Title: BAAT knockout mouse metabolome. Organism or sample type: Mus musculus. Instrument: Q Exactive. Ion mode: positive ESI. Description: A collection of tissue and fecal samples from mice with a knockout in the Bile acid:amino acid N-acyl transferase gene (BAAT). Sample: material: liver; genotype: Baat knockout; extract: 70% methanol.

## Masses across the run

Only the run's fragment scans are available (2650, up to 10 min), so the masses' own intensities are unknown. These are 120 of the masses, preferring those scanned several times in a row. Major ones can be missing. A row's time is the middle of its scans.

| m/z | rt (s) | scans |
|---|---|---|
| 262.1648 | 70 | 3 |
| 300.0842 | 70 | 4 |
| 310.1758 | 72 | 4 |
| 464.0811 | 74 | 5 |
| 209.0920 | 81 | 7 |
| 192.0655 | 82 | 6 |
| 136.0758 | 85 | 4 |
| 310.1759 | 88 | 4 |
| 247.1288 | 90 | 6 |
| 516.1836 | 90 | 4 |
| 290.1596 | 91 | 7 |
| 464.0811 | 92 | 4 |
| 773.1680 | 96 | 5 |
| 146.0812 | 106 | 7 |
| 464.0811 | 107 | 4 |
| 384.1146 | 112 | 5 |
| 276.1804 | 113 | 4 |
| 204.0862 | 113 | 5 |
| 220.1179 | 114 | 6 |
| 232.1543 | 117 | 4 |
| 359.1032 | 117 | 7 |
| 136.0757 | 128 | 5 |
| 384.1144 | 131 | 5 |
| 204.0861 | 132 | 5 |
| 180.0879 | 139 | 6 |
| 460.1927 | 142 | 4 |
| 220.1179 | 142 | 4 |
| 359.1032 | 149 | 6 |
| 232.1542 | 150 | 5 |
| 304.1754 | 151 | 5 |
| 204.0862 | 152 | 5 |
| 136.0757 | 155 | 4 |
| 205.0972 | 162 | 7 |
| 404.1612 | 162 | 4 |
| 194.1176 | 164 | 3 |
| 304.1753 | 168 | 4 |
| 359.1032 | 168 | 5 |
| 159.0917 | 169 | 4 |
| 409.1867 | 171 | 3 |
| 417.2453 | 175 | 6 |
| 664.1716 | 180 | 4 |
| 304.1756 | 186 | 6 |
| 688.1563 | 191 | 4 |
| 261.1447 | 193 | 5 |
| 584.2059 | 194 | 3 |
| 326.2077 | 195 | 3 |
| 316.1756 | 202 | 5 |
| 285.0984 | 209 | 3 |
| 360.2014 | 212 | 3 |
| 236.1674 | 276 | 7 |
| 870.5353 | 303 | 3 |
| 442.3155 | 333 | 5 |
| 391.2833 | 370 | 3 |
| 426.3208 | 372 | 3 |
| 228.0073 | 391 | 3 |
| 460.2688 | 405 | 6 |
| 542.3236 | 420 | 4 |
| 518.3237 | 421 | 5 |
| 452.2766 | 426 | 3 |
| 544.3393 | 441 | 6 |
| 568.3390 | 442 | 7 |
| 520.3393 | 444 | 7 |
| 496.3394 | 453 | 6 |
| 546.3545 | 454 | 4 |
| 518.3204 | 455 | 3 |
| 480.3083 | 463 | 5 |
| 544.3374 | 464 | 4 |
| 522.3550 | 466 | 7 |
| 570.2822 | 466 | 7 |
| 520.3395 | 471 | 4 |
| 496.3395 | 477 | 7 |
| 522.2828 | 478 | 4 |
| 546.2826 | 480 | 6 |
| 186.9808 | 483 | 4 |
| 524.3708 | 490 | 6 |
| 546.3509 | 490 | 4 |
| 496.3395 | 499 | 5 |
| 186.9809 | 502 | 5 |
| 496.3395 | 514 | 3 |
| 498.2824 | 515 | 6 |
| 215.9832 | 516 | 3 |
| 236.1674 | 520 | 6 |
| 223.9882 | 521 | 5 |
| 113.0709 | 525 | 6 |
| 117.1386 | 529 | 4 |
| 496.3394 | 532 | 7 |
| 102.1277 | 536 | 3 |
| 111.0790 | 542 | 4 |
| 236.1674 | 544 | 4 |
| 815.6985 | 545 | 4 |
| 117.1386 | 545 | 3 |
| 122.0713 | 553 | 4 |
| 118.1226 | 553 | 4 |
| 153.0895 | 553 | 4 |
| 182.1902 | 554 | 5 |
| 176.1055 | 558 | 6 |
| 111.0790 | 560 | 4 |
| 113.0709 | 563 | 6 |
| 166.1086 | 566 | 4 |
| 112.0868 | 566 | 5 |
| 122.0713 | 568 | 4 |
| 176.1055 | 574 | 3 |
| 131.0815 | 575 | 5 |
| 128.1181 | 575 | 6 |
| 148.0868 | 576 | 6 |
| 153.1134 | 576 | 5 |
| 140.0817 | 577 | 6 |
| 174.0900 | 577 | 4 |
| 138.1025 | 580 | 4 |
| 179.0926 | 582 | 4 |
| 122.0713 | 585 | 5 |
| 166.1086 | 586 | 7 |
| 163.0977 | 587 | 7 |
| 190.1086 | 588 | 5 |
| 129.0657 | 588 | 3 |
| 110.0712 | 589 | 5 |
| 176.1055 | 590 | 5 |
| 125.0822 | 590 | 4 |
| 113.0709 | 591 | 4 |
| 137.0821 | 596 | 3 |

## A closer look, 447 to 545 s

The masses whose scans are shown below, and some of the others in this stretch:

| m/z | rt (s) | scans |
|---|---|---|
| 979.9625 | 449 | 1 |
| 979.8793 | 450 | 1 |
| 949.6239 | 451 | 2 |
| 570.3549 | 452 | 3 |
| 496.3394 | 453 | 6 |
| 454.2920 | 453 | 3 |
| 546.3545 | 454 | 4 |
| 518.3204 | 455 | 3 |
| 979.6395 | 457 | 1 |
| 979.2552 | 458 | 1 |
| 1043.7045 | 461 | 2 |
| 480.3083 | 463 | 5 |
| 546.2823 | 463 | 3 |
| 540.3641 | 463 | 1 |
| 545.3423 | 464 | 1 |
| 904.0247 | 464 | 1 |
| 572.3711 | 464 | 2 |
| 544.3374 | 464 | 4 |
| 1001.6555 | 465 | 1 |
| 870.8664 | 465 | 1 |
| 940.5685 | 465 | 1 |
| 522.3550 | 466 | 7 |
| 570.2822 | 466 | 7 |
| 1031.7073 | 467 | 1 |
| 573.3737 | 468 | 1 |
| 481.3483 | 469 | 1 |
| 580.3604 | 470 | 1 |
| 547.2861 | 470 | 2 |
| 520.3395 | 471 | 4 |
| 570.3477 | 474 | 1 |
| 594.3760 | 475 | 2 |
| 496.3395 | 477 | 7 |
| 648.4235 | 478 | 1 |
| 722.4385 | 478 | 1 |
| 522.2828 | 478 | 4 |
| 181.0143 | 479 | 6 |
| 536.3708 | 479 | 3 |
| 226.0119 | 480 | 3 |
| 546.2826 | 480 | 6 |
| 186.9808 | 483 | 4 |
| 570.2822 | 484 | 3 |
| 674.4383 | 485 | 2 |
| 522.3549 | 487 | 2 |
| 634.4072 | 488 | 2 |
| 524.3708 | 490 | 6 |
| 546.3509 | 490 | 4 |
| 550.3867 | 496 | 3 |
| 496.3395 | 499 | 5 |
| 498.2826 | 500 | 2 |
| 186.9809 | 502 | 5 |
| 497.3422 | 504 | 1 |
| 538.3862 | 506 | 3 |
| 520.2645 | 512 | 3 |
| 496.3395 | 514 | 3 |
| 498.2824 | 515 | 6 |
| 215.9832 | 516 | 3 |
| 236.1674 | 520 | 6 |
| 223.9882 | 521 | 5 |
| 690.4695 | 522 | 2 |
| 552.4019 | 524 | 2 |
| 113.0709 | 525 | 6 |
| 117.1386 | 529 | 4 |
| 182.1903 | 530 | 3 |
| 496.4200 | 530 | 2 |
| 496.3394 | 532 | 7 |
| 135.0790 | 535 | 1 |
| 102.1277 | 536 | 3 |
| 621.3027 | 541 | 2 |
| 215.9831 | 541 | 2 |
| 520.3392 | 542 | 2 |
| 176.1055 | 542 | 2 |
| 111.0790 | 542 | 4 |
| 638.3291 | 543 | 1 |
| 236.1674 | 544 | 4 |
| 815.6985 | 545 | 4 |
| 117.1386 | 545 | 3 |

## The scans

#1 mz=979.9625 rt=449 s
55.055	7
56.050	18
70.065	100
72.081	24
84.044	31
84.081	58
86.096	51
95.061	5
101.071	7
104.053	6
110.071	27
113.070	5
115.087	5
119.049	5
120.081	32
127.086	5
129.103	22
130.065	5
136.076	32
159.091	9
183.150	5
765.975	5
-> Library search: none. Formula: undetermined. Fragments with one fitting formula: 136.076 C8H10NO+, 86.096 C5H12N+, 84.081 C5H10N+, 84.044 C4H6NO+, 70.065 C4H8N+. Possible markers: 136.076 (tyrosine immonium), 86.096 (leucine or isoleucine immonium), 84.081 (lysine or pipecolate immonium).

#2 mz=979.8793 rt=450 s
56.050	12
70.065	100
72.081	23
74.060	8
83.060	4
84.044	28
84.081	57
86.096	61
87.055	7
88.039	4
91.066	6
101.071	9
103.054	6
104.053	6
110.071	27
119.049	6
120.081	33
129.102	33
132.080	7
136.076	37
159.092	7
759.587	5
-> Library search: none. Formula: undetermined. Fragments with one fitting formula: 136.076 C8H10NO+, 86.096 C5H12N+, 84.081 C5H10N+, 84.044 C4H6NO+, 70.065 C4H8N+. Possible markers: 136.076 (tyrosine immonium), 86.096 (leucine or isoleucine immonium), 84.081 (lysine or pipecolate immonium).

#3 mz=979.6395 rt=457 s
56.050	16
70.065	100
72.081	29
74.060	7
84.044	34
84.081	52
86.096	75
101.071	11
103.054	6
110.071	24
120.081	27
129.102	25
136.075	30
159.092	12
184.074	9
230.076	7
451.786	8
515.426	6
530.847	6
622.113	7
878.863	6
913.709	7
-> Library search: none. Formula: undetermined. Fragments with one fitting formula: 136.075 C8H10NO+, 86.096 C5H12N+, 84.081 C5H10N+, 84.044 C4H6NO+, 70.065 C4H8N+. Possible markers: 136.075 (tyrosine immonium), 84.081 (lysine or pipecolate immonium), 84.044 (glutamate or glutamine fragment).

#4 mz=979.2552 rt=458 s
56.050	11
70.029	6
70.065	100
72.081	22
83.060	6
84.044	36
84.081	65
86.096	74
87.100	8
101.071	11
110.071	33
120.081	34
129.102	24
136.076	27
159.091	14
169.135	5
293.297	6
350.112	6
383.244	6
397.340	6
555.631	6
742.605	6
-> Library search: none. Formula: undetermined. Fragments with one fitting formula: 110.071 C5H8N3+, 86.096 C5H12N+, 84.081 C5H10N+, 84.044 C4H6NO+, 70.065 C4H8N+. Possible markers: 110.071 (histidine immonium), 86.096 (leucine or isoleucine immonium), 84.081 (lysine or pipecolate immonium).

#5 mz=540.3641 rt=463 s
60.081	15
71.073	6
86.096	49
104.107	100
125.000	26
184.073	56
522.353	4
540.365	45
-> Likely formula C26H54NO8P ([M+H]+, ion C26H55NO8P+). Estimated probability 0.95. Likely class: Glycerophospholipids.

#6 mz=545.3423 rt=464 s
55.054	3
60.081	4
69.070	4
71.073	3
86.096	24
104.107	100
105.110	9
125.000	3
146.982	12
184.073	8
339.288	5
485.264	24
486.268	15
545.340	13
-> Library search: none. Formula: undetermined. Neutral losses: C3H9N to 486.268. Fragments with one fitting formula: 104.107 C5H14NO+, 86.096 C5H12N+. Possible markers: 104.107 (choline).

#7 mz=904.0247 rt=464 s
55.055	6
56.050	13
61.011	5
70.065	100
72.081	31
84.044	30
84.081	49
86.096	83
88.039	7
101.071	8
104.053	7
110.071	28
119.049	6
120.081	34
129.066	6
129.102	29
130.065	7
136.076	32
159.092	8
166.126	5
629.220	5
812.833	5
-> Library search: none. Formula: undetermined. Fragments with one fitting formula: 136.076 C8H10NO+, 86.096 C5H12N+, 84.081 C5H10N+, 72.081 C4H10N+, 70.065 C4H8N+. Possible markers: 136.076 (tyrosine immonium), 86.096 (leucine or isoleucine immonium), 84.081 (lysine or pipecolate immonium).

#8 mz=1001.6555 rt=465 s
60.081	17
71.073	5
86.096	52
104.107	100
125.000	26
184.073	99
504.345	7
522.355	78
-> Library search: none. Formula: undetermined. Fragments with one fitting formula: 104.107 C5H14NO+, 86.096 C5H12N+, 60.081 C3H10N+. Possible markers: 104.107 (choline).

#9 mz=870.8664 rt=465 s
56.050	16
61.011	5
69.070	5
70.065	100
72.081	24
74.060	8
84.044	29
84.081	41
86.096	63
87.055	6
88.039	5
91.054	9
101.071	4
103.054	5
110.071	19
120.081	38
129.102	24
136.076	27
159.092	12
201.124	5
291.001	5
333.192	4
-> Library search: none. Formula: undetermined. Fragments with one fitting formula: 136.076 C8H10NO+, 86.096 C5H12N+, 84.081 C5H10N+, 84.044 C4H6NO+, 70.065 C4H8N+. Possible markers: 136.076 (tyrosine immonium), 86.096 (leucine or isoleucine immonium), 84.081 (lysine or pipecolate immonium).

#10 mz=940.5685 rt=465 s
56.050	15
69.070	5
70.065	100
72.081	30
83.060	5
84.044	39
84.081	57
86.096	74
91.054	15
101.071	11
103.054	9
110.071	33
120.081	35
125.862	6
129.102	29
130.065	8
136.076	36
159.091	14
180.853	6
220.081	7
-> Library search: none. Formula: undetermined. Fragments with one fitting formula: 136.076 C8H10NO+, 86.096 C5H12N+, 84.081 C5H10N+, 84.044 C4H6NO+, 70.065 C4H8N+. Possible markers: 136.076 (tyrosine immonium), 86.096 (leucine or isoleucine immonium), 84.081 (lysine or pipecolate immonium).

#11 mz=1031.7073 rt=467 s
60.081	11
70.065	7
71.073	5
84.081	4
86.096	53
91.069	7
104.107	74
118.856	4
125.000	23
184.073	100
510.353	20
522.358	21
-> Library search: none. Formula: undetermined. Fragments with one fitting formula: 104.107 C5H14NO+, 86.096 C5H12N+, 70.065 C4H8N+, 60.081 C3H10N+. Possible markers: 104.107 (choline).

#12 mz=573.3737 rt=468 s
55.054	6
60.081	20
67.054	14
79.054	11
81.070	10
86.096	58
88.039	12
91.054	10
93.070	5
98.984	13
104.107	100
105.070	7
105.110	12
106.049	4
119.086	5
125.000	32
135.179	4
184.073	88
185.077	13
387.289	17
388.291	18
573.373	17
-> Likely the lipid LPC 22:4 (C30H54NO7P, [M+H]+). What was isolated is the M+1 isotope of that ion. Estimated probability 0.77.

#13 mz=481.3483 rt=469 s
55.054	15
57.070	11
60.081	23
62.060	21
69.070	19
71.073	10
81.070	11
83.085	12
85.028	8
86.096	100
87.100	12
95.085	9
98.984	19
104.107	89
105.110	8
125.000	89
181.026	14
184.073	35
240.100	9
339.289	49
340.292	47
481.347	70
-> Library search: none. Formula: undetermined. Fragments with one fitting formula: 104.107 C5H14NO+, 86.096 C5H12N+, 69.070 C5H9+, 62.060 C2H8NO+, 60.081 C3H10N+. Possible markers: 104.107 (choline).

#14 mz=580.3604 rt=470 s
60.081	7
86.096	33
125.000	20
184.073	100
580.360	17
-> Likely formula C28H54NO9P ([M+H]+, ion C28H55NO9P+). Estimated probability 0.79. Likely class: Glycerophospholipids.

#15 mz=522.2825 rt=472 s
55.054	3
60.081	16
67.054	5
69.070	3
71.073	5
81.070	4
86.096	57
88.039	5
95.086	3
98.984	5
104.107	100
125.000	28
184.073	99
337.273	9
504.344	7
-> Likely the lipid LPS 18:2 (C24H44NO9P, [M+H]+). This scan alone may not settle the call. Estimated probability 0.76.

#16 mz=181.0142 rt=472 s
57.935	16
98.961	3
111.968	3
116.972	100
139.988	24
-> Likely inorganic or metal-containing ion. Estimated probability 0.80.

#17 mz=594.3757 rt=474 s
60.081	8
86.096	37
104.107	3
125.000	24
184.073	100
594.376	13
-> Likely the lipid PC 21:1;O (C29H57NO9P, [M]+). Estimated probability 0.85.

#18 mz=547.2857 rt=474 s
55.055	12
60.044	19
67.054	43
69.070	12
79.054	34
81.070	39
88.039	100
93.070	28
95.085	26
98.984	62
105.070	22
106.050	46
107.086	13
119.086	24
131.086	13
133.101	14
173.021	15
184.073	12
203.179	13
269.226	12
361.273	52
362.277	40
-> A weak lead: LPS 20:4, C26H44NO9P, [M+H]+. What was isolated is the M+1 isotope of that ion. Estimated probability 0.65.

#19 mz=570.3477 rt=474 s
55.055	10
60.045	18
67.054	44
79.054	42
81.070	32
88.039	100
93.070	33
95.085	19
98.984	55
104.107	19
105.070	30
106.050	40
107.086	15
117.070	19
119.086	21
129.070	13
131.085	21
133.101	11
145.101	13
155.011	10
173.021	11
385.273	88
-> Best ion formula, uncertain: C30H52NO7S+. This spectrum alone may not be enough to confirm it. Estimated probability 0.60.

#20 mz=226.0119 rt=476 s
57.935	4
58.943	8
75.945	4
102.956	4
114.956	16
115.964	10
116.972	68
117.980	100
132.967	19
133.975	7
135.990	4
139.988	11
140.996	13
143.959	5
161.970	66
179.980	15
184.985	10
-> Likely inorganic or metal-containing ion. Estimated probability 0.80.

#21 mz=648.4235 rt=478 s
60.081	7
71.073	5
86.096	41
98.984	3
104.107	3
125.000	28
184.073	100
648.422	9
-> Best ion formula, uncertain: C33H63NO9P+.

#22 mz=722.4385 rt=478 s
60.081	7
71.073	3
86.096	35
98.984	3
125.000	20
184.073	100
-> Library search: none. Tentative formulas, best first: C39H65NO9P+ 0.50. Fragments with one fitting formula: 86.096 C5H12N+, 60.081 C3H10N+.

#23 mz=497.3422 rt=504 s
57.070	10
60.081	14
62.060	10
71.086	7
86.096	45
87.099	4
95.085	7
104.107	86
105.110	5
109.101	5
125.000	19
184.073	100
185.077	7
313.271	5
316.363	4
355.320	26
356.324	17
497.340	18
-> Ion formula C24H51NO7P+; adduct and structure open. Estimated probability 0.98. Likely class: Glycerophospholipids. What was isolated is the M+1 isotope of that ion.

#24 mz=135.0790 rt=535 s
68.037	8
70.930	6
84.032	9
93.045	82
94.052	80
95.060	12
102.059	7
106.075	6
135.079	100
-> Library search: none. Formula: undetermined. Fragments with one fitting formula: 95.060 C5H7N2+, 93.045 C5H5N2+.

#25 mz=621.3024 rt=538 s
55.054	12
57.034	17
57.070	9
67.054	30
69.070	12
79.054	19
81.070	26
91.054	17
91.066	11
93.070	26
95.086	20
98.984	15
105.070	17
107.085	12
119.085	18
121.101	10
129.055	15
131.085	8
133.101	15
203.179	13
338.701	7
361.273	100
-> Likely the lipid LPI 20:4 (C29H49O12P, [M+H]+). Estimated probability 0.86.

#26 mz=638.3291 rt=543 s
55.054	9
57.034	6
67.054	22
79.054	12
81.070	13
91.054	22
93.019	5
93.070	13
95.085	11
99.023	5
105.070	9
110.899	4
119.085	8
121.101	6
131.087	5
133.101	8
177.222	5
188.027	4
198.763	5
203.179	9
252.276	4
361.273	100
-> Appears at about the same time as scan 25, and the two masses fit one molecule, C29H49O12P, as [M+H]+ there and [M+NH4]+ here. Likely the lipid LPI 20:4 (C29H49O12P, [M+NH4]+). Estimated probability 0.86.

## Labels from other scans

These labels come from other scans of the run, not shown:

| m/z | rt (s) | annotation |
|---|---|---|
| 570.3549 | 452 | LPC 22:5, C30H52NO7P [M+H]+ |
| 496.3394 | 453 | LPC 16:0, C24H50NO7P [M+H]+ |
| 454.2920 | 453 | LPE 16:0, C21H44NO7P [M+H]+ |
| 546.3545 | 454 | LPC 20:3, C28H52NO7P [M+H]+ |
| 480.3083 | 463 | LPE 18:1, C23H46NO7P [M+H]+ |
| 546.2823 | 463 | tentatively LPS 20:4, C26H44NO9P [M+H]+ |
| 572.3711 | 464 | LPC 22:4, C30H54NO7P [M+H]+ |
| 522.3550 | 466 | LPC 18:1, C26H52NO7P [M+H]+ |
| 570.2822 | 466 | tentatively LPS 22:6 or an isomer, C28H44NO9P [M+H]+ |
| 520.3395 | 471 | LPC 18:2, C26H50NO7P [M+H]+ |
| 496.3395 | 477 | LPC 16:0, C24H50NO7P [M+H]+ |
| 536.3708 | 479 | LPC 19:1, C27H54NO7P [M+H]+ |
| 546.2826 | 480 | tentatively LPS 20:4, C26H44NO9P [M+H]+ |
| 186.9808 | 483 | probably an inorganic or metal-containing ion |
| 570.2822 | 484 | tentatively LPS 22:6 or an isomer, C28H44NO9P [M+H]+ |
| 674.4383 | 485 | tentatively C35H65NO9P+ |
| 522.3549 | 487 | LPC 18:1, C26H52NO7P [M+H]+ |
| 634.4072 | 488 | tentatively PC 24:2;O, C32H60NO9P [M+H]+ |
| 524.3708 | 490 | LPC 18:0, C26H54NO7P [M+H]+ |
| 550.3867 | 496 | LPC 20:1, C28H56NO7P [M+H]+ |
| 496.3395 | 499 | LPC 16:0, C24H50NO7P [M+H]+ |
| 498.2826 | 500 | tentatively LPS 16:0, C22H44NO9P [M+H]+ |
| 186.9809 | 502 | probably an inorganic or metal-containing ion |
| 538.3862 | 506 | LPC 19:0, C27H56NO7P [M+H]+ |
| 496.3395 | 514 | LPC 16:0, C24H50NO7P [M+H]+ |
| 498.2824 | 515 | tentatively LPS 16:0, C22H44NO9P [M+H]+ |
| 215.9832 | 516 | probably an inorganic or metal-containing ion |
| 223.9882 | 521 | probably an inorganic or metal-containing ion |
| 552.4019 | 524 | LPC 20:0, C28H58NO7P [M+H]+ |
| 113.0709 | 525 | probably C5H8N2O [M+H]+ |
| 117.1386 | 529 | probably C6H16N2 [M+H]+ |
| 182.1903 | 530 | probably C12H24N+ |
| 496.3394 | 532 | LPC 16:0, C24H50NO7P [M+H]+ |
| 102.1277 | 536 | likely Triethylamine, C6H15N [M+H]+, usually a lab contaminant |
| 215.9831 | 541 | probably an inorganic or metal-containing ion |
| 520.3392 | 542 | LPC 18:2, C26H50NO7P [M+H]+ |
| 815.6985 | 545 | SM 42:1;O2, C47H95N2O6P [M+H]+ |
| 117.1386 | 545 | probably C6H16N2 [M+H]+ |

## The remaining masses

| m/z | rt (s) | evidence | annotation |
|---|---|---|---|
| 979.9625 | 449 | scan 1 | unassigned |
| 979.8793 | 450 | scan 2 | unassigned |
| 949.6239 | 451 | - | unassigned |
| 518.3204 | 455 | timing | probably [M+Na]+ of the molecule that gives 496.3394 (LPC 16:0) |
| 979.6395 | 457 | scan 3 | unassigned |
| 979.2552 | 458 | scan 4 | unassigned |
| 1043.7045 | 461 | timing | probably [2M+H]+ of the molecule that gives 522.3550 (LPC 18:1) |
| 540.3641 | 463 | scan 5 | probably C26H54NO8P [M+H]+ |
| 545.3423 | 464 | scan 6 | unassigned |
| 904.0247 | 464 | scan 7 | unassigned |
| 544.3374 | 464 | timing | probably [M+Na]+ of the molecule that gives 522.3550 (LPC 18:1) |
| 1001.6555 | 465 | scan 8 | unassigned |
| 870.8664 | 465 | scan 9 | unassigned |
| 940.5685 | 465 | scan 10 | unassigned |
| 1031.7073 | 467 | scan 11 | unassigned |
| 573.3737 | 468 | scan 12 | perhaps an isotope peak of C30H55NO7P+ |
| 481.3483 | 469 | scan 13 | unassigned |
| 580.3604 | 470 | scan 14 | probably C28H54NO9P [M+H]+ |
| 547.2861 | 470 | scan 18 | perhaps an isotope peak of C26H45NO9P+ |
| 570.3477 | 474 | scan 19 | tentatively C30H52NO7S+ |
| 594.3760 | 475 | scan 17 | likely PC 21:1;O, C29H57NO9P [M]+ |
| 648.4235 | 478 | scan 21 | tentatively C33H63NO9P+ |
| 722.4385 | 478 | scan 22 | unassigned |
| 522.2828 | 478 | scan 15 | likely LPS 18:2, C24H44NO9P [M+H]+ |
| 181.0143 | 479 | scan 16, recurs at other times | probably an inorganic or metal-containing ion (perhaps background, or a peak's tail) |
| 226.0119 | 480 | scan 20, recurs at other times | probably an inorganic or metal-containing ion (perhaps background, or a peak's tail) |
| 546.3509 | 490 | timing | probably [M+Na]+ of the molecule that gives 524.3708 (LPC 18:0) |
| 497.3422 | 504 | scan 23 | perhaps an isotope peak of C24H51NO7P+ |
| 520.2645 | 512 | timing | probably [M+Na]+ of the molecule that gives 498.2824 (tentatively LPS 16:0) |
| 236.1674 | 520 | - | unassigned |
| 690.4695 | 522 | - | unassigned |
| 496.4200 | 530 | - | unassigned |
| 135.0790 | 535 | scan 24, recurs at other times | unassigned (perhaps background, or a peak's tail) |
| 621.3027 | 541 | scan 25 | likely LPI 20:4, C29H49O12P [M+H]+ |
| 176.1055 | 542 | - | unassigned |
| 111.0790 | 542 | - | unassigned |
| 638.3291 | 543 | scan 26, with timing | probably [M+NH4]+ of the molecule that gives 621.3027 (likely LPI 20:4) |
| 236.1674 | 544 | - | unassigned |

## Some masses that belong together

- At 453 s, 2 masses probably come from one molecule, LPC 16:0 (C24H50NO7P): 496.3394 [M+H]+ and 518.3204 [M+Na]+.
- At 466 s, 3 masses probably come from one molecule, LPC 18:1 (C26H52NO7P): 522.3550 [M+H]+, 544.3374 [M+Na]+ and 1043.7045 [2M+H]+.
- At 490 s, 2 masses probably come from one molecule, LPC 18:0 (C26H54NO7P): 524.3708 [M+H]+ and 546.3509 [M+Na]+.
- At 515 s, 2 masses probably come from one molecule, tentatively LPS 16:0 (C22H44NO9P): 498.2824 [M+H]+ and 520.2645 [M+Na]+.
- At 541 s, 2 masses probably come from one molecule, likely LPI 20:4 (C29H49O12P): 621.3027 [M+H]+ and 638.3291 [M+NH4]+.